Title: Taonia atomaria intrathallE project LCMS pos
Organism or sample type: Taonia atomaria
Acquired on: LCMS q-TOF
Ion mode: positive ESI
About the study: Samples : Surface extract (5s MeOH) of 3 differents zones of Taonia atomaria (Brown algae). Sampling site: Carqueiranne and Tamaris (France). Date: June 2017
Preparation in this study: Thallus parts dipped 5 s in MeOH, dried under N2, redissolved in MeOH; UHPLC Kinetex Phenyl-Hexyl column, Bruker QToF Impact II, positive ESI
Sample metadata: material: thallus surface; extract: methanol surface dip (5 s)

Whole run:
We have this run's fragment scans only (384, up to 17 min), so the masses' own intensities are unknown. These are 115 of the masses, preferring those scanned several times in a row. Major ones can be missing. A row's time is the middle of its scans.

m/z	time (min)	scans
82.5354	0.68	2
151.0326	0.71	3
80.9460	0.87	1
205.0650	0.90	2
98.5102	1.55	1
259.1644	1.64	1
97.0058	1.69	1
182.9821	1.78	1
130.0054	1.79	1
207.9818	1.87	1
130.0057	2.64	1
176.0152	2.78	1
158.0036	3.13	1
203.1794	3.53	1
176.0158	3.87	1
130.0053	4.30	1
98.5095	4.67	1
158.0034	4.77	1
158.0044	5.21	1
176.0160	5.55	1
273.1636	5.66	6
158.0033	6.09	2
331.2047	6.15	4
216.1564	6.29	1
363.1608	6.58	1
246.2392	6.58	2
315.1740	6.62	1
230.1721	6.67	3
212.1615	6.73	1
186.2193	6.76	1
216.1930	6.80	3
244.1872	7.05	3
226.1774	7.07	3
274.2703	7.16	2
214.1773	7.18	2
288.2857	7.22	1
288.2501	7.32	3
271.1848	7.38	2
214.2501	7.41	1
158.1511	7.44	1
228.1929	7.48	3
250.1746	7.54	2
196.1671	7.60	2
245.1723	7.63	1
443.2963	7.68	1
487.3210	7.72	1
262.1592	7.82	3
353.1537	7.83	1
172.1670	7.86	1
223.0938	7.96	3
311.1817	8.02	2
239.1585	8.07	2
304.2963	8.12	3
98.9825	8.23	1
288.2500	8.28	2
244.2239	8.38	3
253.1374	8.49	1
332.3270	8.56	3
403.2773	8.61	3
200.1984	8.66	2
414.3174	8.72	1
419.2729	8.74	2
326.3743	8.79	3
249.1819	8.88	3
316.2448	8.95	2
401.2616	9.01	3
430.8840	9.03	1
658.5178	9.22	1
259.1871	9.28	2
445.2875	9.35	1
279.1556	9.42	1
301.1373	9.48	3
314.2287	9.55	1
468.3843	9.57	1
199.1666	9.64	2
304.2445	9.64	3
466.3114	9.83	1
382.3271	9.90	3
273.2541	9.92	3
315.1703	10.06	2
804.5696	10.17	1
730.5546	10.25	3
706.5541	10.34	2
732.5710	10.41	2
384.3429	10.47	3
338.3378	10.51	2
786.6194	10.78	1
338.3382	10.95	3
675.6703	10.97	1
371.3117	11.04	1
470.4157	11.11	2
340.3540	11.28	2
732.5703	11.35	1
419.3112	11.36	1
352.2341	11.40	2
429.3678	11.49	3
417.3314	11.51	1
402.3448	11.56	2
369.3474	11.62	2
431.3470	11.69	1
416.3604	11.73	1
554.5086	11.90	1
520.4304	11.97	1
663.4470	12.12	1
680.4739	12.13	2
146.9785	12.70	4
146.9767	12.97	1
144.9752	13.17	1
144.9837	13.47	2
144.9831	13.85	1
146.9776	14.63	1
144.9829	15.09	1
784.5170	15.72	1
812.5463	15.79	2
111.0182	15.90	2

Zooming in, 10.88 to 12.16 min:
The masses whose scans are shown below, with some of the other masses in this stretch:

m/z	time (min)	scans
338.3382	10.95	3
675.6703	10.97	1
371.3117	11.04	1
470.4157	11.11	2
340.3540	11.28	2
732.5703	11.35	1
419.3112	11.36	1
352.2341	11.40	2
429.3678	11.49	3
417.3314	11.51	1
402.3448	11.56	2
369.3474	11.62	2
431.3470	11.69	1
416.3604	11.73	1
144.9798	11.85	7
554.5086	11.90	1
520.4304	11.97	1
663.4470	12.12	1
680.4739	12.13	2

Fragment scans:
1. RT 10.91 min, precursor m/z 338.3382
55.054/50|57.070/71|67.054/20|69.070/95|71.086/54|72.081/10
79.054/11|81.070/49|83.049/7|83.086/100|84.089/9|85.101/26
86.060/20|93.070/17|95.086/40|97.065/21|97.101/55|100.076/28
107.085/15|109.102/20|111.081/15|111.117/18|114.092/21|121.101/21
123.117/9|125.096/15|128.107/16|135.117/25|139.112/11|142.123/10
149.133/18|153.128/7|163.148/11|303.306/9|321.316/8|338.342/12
Tentatively the lipid FA 22:1 amide (C22H43NO, [M+H]+).
Peak assignments: m/z 55.054 C4H7+; m/z 57.070 C4H9+; m/z 67.054 C5H7+; m/z 69.070 C5H9+; m/z 71.086 C5H11+; m/z 72.081 C4H10N+; m/z 79.054 C6H7+; m/z 81.070 C6H9+; m/z 83.049 C5H7O+; m/z 83.086 C6H11+; m/z 85.101 C6H13+; m/z 86.060 C4H8NO+; m/z 93.070 C7H9+; m/z 95.086 C7H11+; m/z 97.065 C6H9O+; m/z 97.101 C7H13+; m/z 100.076 C5H10NO+; m/z 107.085 C8H11+; m/z 109.102 C8H13+; m/z 111.081 C7H11O+; m/z 111.117 C8H15+; m/z 114.092 C6H12NO+; m/z 121.101 C9H13+; m/z 123.117 C9H15+; m/z 125.096 C8H13O+; m/z 128.107 C7H14NO+; m/z 135.117 C10H15+; m/z 139.112 C9H15O+; m/z 142.123 C8H16NO+; m/z 149.133 C11H17+; m/z 153.128 C10H17O+; m/z 163.148 C12H19+; m/z 321.316 C22H41O+ (loss of NH3); m/z 338.342 C22H44NO+ (precursor)

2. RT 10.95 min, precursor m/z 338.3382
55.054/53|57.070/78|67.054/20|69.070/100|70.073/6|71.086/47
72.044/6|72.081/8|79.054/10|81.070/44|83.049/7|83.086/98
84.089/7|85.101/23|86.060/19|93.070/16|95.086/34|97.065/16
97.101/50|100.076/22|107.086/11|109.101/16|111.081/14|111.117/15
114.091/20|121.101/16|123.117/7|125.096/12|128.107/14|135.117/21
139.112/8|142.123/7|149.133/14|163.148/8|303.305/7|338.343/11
Tentatively the lipid FA 22:1 amide (C22H43NO, [M+H]+).
Peak assignments: m/z 55.054 C4H7+; m/z 57.070 C4H9+; m/z 67.054 C5H7+; m/z 69.070 C5H9+; m/z 71.086 C5H11+; m/z 72.044 C3H6NO+; m/z 72.081 C4H10N+; m/z 79.054 C6H7+; m/z 81.070 C6H9+; m/z 83.049 C5H7O+; m/z 83.086 C6H11+; m/z 85.101 C6H13+; m/z 86.060 C4H8NO+; m/z 93.070 C7H9+; m/z 95.086 C7H11+; m/z 97.065 C6H9O+; m/z 97.101 C7H13+; m/z 100.076 C5H10NO+; m/z 107.086 C8H11+; m/z 109.101 C8H13+; m/z 111.081 C7H11O+; m/z 111.117 C8H15+; m/z 114.091 C6H12NO+; m/z 121.101 C9H13+; m/z 123.117 C9H15+; m/z 125.096 C8H13O+; m/z 128.107 C7H14NO+; m/z 135.117 C10H15+; m/z 139.112 C9H15O+; m/z 142.123 C8H16NO+; m/z 149.133 C11H17+; m/z 163.148 C12H19+; m/z 303.305 C22H39+ (loss of H2O + NH3); m/z 338.343 C22H44NO+ (precursor)

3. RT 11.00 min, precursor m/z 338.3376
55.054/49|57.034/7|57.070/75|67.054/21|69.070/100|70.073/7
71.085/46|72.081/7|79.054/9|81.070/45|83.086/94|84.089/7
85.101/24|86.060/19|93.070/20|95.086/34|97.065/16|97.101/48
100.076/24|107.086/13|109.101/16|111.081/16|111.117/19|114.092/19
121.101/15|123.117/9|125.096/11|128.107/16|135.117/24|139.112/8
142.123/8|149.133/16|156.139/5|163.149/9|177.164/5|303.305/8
Tentatively the lipid FA 22:1 amide (C22H43NO, [M+H]+).
Peak assignments: m/z 55.054 C4H7+; m/z 57.034 C3H5O+; m/z 57.070 C4H9+; m/z 67.054 C5H7+; m/z 69.070 C5H9+; m/z 71.085 C5H11+; m/z 72.081 C4H10N+; m/z 79.054 C6H7+; m/z 81.070 C6H9+; m/z 83.086 C6H11+; m/z 85.101 C6H13+; m/z 86.060 C4H8NO+; m/z 93.070 C7H9+; m/z 95.086 C7H11+; m/z 97.065 C6H9O+; m/z 97.101 C7H13+; m/z 100.076 C5H10NO+; m/z 107.086 C8H11+; m/z 109.101 C8H13+; m/z 111.081 C7H11O+; m/z 111.117 C8H15+; m/z 114.092 C6H12NO+; m/z 121.101 C9H13+; m/z 123.117 C9H15+; m/z 125.096 C8H13O+; m/z 128.107 C7H14NO+; m/z 135.117 C10H15+; m/z 139.112 C9H15O+; m/z 142.123 C8H16NO+; m/z 149.133 C11H17+; m/z 156.139 C9H18NO+; m/z 163.149 C12H19+; m/z 177.164 C13H21+; m/z 303.305 C22H39+ (loss of H2O + NH3)

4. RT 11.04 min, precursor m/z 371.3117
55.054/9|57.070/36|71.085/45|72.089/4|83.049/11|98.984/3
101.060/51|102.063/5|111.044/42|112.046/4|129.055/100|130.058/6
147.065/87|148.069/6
[M+H]+ of C22H42O4, probably Di(2-ethylhexyl) adipate, CCCCC(CC)COC(=O)CCCCC(=O)OCC(CC)CCCC. Likely class: Fatty Acyls.
Structure candidates for C22H42O4 [M+H]+, most likely first: Di(2-ethylhexyl) adipate, CCCCC(CC)COC(=O)CCCCC(=O)OCC(CC)CCCC, p=0.88; something else, p=0.12
Peak assignments: m/z 55.054 C4H7+; m/z 57.070 C4H9+ from *CCCC; m/z 71.085 C5H11+; m/z 83.049 C5H7O+; m/z 101.060 C5H9O2+; m/z 111.044 C6H7O2+; m/z 129.055 C6H9O3+; m/z 147.065 C6H11O4+

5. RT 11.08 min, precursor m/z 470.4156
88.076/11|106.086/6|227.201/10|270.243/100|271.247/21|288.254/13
[M+H]+ of C28H55NO4; a weak lead is 2-[dodecanoyl(2-hydroxyethyl)amino]ethyl dodecanoate, CCCCCCCCCCCC(=O)OCCN(CCO)C(=O)CCCCCCCCCCC or something close to it. Likely class: Fatty Acyls.
Peak assignments: m/z 88.076 C4H10NO+; m/z 106.086 C4H12NO2+; m/z 227.201 C14H27O2+; m/z 270.243 C16H32NO2+; m/z 288.254 C16H34NO3+

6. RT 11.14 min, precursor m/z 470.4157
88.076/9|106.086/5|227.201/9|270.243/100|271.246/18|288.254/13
[M+H]+ of C28H55NO4; a weak lead is 2-[dodecanoyl(2-hydroxyethyl)amino]ethyl dodecanoate, CCCCCCCCCCCC(=O)OCCN(CCO)C(=O)CCCCCCCCCCC or something close to it.
Peak assignments: m/z 88.076 C4H10NO+; m/z 106.086 C4H12NO2+; m/z 227.201 C14H27O2+; m/z 270.243 C16H32NO2+; m/z 288.254 C16H34NO3+

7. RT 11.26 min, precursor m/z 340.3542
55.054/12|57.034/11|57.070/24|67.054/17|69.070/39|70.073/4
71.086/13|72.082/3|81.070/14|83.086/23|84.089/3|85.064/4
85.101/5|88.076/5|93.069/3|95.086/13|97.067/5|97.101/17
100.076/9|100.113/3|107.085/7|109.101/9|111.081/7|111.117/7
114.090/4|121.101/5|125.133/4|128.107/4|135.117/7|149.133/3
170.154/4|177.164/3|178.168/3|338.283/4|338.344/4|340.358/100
Best ion formula, uncertain: C22H46NO+.
Structure candidates for C22H45NO [M+H]+, most likely first: Docosanamide, CCCCCCCCCCCCCCCCCCCCCC(N)=O, p=0.15; something else, p=0.85
Peak assignments: m/z 55.054 C4H7+; m/z 57.034 C3H5O+; m/z 57.070 C4H9+; m/z 67.054 C5H7+; m/z 69.070 C5H9+; m/z 71.086 C5H11+; m/z 72.082 C4H10N+; m/z 81.070 C6H9+; m/z 83.086 C6H11+; m/z 85.064 C5H9O+; m/z 85.101 C6H13+; m/z 88.076 C4H10NO+; m/z 93.069 C7H9+; m/z 95.086 C7H11+; m/z 97.101 C7H13+; m/z 100.076 C5H10NO+; m/z 100.113 C6H14N+; m/z 107.085 C8H11+; m/z 109.101 C8H13+; m/z 111.081 C7H11O+; m/z 111.117 C8H15+; m/z 114.090 C6H12NO+; m/z 121.101 C9H13+; m/z 125.133 C9H17+; m/z 128.107 C7H14NO+; m/z 135.117 C10H15+; m/z 149.133 C11H17+; m/z 170.154 C10H20NO+; m/z 177.164 C13H21+; m/z 340.358 C22H46NO+ (precursor)

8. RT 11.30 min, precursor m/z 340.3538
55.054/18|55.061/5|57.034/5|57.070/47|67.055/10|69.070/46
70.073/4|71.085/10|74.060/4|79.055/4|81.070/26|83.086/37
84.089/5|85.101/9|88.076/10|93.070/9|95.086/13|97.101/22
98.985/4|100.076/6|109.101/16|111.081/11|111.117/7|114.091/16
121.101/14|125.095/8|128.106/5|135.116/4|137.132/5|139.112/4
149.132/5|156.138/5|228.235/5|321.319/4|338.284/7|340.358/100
Best ion formula, uncertain: C22H46NO+.
Structure candidates for C22H45NO [M+H]+, most likely first: Docosanamide, CCCCCCCCCCCCCCCCCCCCCC(N)=O, p=0.15; something else, p=0.85
Peak assignments: m/z 55.054 C4H7+; m/z 57.034 C3H5O+; m/z 57.070 C4H9+; m/z 67.055 C5H7+; m/z 69.070 C5H9+; m/z 71.085 C5H11+; m/z 74.060 C3H8NO+; m/z 81.070 C6H9+; m/z 83.086 C6H11+; m/z 85.101 C6H13+; m/z 88.076 C4H10NO+; m/z 93.070 C7H9+; m/z 95.086 C7H11+; m/z 97.101 C7H13+; m/z 100.076 C5H10NO+; m/z 109.101 C8H13+; m/z 111.081 C7H11O+; m/z 111.117 C8H15+; m/z 114.091 C6H12NO+; m/z 121.101 C9H13+; m/z 135.116 C10H15+; m/z 137.132 C10H17+; m/z 139.112 C9H15O+; m/z 149.132 C11H17+; m/z 156.138 C9H18NO+; m/z 340.358 C22H46NO+ (precursor)

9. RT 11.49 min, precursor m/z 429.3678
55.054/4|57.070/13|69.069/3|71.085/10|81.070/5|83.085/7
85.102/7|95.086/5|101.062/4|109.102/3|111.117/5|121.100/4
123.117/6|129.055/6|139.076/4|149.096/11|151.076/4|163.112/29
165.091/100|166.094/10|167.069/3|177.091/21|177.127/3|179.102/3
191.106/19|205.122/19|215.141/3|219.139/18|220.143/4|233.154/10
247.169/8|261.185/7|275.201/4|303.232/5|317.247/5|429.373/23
Ion formula C29H49O2+; adduct and structure open.
Structure candidates for C29H48O2 [M+H]+, most likely first: Cc1c(C)c2c(c(C)c1O)C=CC(C)(CCCC(C)CCCC(C)CCCC(C)C)O2, p=0.27; C=C(C)C(CCC(C)CCCC(C)C)CCC1(C)CCc2c(C)c(O)c(C)c(C)c2O1, p=0.04; something else, p=0.69
Peak assignments: m/z 57.070 C4H9+; m/z 71.085 C5H11+; m/z 81.070 C6H9+; m/z 83.085 C6H11+; m/z 85.102 C6H13+; m/z 95.086 C7H11+; m/z 111.117 C8H15+; m/z 123.117 C9H15+; m/z 149.096 C10H13O+; m/z 151.076 C9H11O2+; m/z 163.112 C11H15O+; m/z 165.091 C10H13O2+; m/z 177.091 C11H13O2+; m/z 191.106 C12H15O2+; m/z 205.122 C13H17O2+; m/z 233.154 C15H21O2+; m/z 247.169 C16H23O2+; m/z 261.185 C17H25O2+; m/z 303.232 C20H31O2+; m/z 317.247 C21H33O2+; m/z 429.373 C29H49O2+ (precursor)

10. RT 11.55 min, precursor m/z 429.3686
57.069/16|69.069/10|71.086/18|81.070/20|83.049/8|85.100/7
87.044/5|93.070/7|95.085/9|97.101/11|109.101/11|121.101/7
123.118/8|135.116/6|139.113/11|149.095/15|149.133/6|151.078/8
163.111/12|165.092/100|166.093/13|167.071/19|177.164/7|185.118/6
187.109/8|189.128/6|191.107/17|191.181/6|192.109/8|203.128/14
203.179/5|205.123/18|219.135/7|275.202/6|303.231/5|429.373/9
Best ion formula, uncertain: C29H49O2+.
Peak assignments: m/z 57.069 C4H9+; m/z 69.069 C5H9+; m/z 71.086 C5H11+; m/z 81.070 C6H9+; m/z 83.049 C5H7O+; m/z 85.100 C6H13+; m/z 87.044 C4H7O2+; m/z 93.070 C7H9+; m/z 95.085 C7H11+; m/z 97.101 C7H13+; m/z 109.101 C8H13+; m/z 121.101 C9H13+; m/z 123.118 C9H15+; m/z 135.116 C10H15+; m/z 139.113 C9H15O+; m/z 149.133 C11H17+; m/z 163.111 C11H15O+; m/z 165.092 C10H13O2+; m/z 177.164 C13H21+; m/z 189.128 C13H17O+; m/z 191.107 C12H15O2+; m/z 203.179 C15H23+; m/z 205.123 C13H17O2+; m/z 429.373 C29H49O2+ (precursor)

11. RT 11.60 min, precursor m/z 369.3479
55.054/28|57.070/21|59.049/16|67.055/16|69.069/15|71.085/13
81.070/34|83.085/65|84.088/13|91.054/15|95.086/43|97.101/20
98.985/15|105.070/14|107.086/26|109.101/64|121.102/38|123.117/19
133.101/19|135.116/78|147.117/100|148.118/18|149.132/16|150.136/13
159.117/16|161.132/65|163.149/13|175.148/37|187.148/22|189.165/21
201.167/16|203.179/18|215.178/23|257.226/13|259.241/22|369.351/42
[M+H-2H2O]+ of C27H48O2; a weak lead is 5-beta-cholestan-3-beta,6-beta-diol, CC(C)CCCC(C)C1CCC2C3CC(O)C4CC(O)CCC4(C)C3CCC12C or something close to it. Likely class: Steroids and steroid derivatives.
Peak assignments: m/z 55.054 C4H7+; m/z 57.070 C4H9+; m/z 67.055 C5H7+; m/z 71.085 C5H11+; m/z 81.070 C6H9+; m/z 83.085 C6H11+; m/z 91.054 C7H7+; m/z 95.086 C7H11+; m/z 97.101 C7H13+; m/z 105.070 C8H9+; m/z 107.086 C8H11+; m/z 109.101 C8H13+; m/z 121.102 C9H13+; m/z 123.117 C9H15+; m/z 133.101 C10H13+; m/z 135.116 C10H15+; m/z 147.117 C11H15+; m/z 149.132 C11H17+; m/z 159.117 C12H15+; m/z 161.132 C12H17+; m/z 175.148 C13H19+; m/z 187.148 C14H19+; m/z 189.165 C14H21+; m/z 203.179 C15H23+; m/z 257.226 C19H29+; m/z 369.351 C27H45+ (precursor)

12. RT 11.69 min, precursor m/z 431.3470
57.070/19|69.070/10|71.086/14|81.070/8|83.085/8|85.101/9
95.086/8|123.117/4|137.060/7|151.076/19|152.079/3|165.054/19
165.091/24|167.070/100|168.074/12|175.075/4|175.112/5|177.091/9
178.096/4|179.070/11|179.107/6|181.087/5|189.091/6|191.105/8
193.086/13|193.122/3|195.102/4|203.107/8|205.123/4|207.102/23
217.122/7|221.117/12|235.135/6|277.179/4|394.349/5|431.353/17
C28H47O3+; most likely C28H46O3 as [M+H]+. No structure assigned.
Structure candidates for C28H46O3 [M+H]+, most likely first: CC(=CCC1=C(O)C(C)=C(C)C(=O)C1=O)CCCC(C)CCCC(C)CCCC(C)C, p=0.25; CC1=C(C)C2=C(CCC(C)(CCCC(C)CCCC(C)CCCC(C)C)O2)C(=O)C1=O, p=0.19; 2-hexadecyl-2,7,8-trimethyl-3,4-dihydrochromene-5,6-dione, CCCCCCCCCCCCCCCCC1(C)CCC2=C(O1)C(C)=C(C)C(=O)C2=O, p=0.03; something else, p=0.53
Peak assignments: m/z 57.070 C4H9+; m/z 69.070 C5H9+; m/z 71.086 C5H11+; m/z 81.070 C6H9+; m/z 83.085 C6H11+; m/z 85.101 C6H13+; m/z 95.086 C7H11+; m/z 123.117 C9H15+; m/z 137.060 C8H9O2+; m/z 151.076 C9H11O2+; m/z 165.054 C9H9O3+; m/z 165.091 C10H13O2+; m/z 167.070 C9H11O3+; m/z 175.112 C12H15O+; m/z 177.091 C11H13O2+; m/z 179.070 C10H11O3+; m/z 179.107 C11H15O2+; m/z 181.087 C10H13O3+; m/z 189.091 C12H13O2+; m/z 193.086 C11H13O3+; m/z 203.107 C13H15O2+; m/z 205.123 C13H17O2+; m/z 207.102 C12H15O3+; m/z 217.122 C14H17O2+; m/z 221.117 C13H17O3+; m/z 431.353 C28H47O3+ (precursor)

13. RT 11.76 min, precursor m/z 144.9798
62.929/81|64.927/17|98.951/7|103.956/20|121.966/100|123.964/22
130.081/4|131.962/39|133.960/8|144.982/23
Likely inorganic or metal-containing ion.

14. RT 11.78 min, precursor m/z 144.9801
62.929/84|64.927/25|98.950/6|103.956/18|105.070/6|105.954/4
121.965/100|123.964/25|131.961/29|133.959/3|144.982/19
Likely inorganic or metal-containing ion.

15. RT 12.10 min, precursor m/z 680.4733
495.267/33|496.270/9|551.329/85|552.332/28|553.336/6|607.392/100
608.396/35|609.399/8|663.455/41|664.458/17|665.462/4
[M+NH4]+ of C42H63O4P, probably Tris(2,4-di-tert-butylphenyl)phosphate, CC(C)(C)c1ccc(OP(=O)(Oc2ccc(C(C)(C)C)cc2C(C)(C)C)Oc2ccc(C(C)(C)C)cc2C(C)(C)C)c(C(C)(C)C)c1.
Structure candidates for C42H63O4P [M+NH4]+, most likely first: Tris(2,4-di-tert-butylphenyl)phosphate, CC(C)(C)c1ccc(OP(=O)(Oc2ccc(C(C)(C)C)cc2C(C)(C)C)Oc2ccc(C(C)(C)C)cc2C(C)(C)C)c(C(C)(C)C)c1, p=0.80; something else, p=0.20
Peak assignments: m/z 495.267 C30H40O4P+; m/z 551.329 C34H48O4P+; m/z 607.392 C38H56O4P+ (loss of C4H11N); m/z 663.455 C42H64O4P+ (loss of NH3)

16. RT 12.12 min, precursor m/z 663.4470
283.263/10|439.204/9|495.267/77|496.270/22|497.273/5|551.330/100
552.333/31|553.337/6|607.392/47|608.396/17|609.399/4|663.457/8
Elutes with scan 15, and together they fit one molecule, C42H63O4P, as [M+NH4]+ there and [M+H]+ here. [M+H]+ of C42H63O4P, probably Tris(2,4-di-tert-butylphenyl)phosphate, CC(C)(C)c1ccc(OP(=O)(Oc2ccc(C(C)(C)C)cc2C(C)(C)C)Oc2ccc(C(C)(C)C)cc2C(C)(C)C)c(C(C)(C)C)c1.
Structure candidates for C42H63O4P [M+H]+, most likely first: Tris(2,4-di-tert-butylphenyl)phosphate, CC(C)(C)c1ccc(OP(=O)(Oc2ccc(C(C)(C)C)cc2C(C)(C)C)Oc2ccc(C(C)(C)C)cc2C(C)(C)C)c(C(C)(C)C)c1, p=0.83; something else, p=0.17
Peak assignments: m/z 439.204 C26H32O4P+; m/z 495.267 C30H40O4P+; m/z 551.330 C34H48O4P+; m/z 607.392 C38H56O4P+ (loss of C4H8); m/z 663.457 C42H64O4P+ (precursor)

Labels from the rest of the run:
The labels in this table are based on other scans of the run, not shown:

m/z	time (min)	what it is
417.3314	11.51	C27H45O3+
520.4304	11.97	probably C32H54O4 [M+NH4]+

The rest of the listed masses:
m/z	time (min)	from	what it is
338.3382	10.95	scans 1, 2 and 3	tentatively FA 22:1 amide, C22H43NO [M+H]+, usually a lab contaminant
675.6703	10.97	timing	probably [2M+H]+ of the molecule that gives 338.3382 (tentatively FA 22:1 amide), usually a lab contaminant
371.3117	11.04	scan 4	likely Di(2-ethylhexyl) adipate, C22H42O4 [M+H]+, usually a lab contaminant
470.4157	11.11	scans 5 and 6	tentatively 2-[dodecanoyl(2-hydroxyethyl)amino]ethyl dodecanoate or an isomer, C28H55NO4 [M+H]+, usually a lab contaminant
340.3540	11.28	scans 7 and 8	tentatively C22H46NO+
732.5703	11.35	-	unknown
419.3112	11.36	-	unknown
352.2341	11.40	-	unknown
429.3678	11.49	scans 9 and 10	C29H49O2+
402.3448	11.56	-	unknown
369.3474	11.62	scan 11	tentatively 5-beta-cholestan-3-beta,6-beta-diol or an isomer, C27H48O2 [M+H-2H2O]+
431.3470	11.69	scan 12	probably C28H46O3 [M+H]+
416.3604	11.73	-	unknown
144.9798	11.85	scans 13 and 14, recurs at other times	probably an inorganic or metal-containing ion (perhaps background, or a peak's tail)
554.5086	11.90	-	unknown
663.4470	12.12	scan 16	likely Tris(2,4-di-tert-butylphenyl)phosphate, C42H63O4P [M+H]+, usually a lab contaminant
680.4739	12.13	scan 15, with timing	probably [M+NH4]+ of the molecule that gives 663.4470 (likely Tris(2,4-di-tert-butylphenyl)phosphate), usually a lab contaminant

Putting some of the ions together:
- At 10.95 min, 2 masses probably come from one molecule, tentatively FA 22:1 amide (C22H43NO), usually a lab contaminant: 338.3382 [M+H]+ and 675.6703 [2M+H]+.
- At 12.12 min, 2 masses probably come from one molecule, likely Tris(2,4-di-tert-butylphenyl)phosphate (C42H63O4P), usually a lab contaminant: 663.4470 [M+H]+ and 680.4739 [M+NH4]+.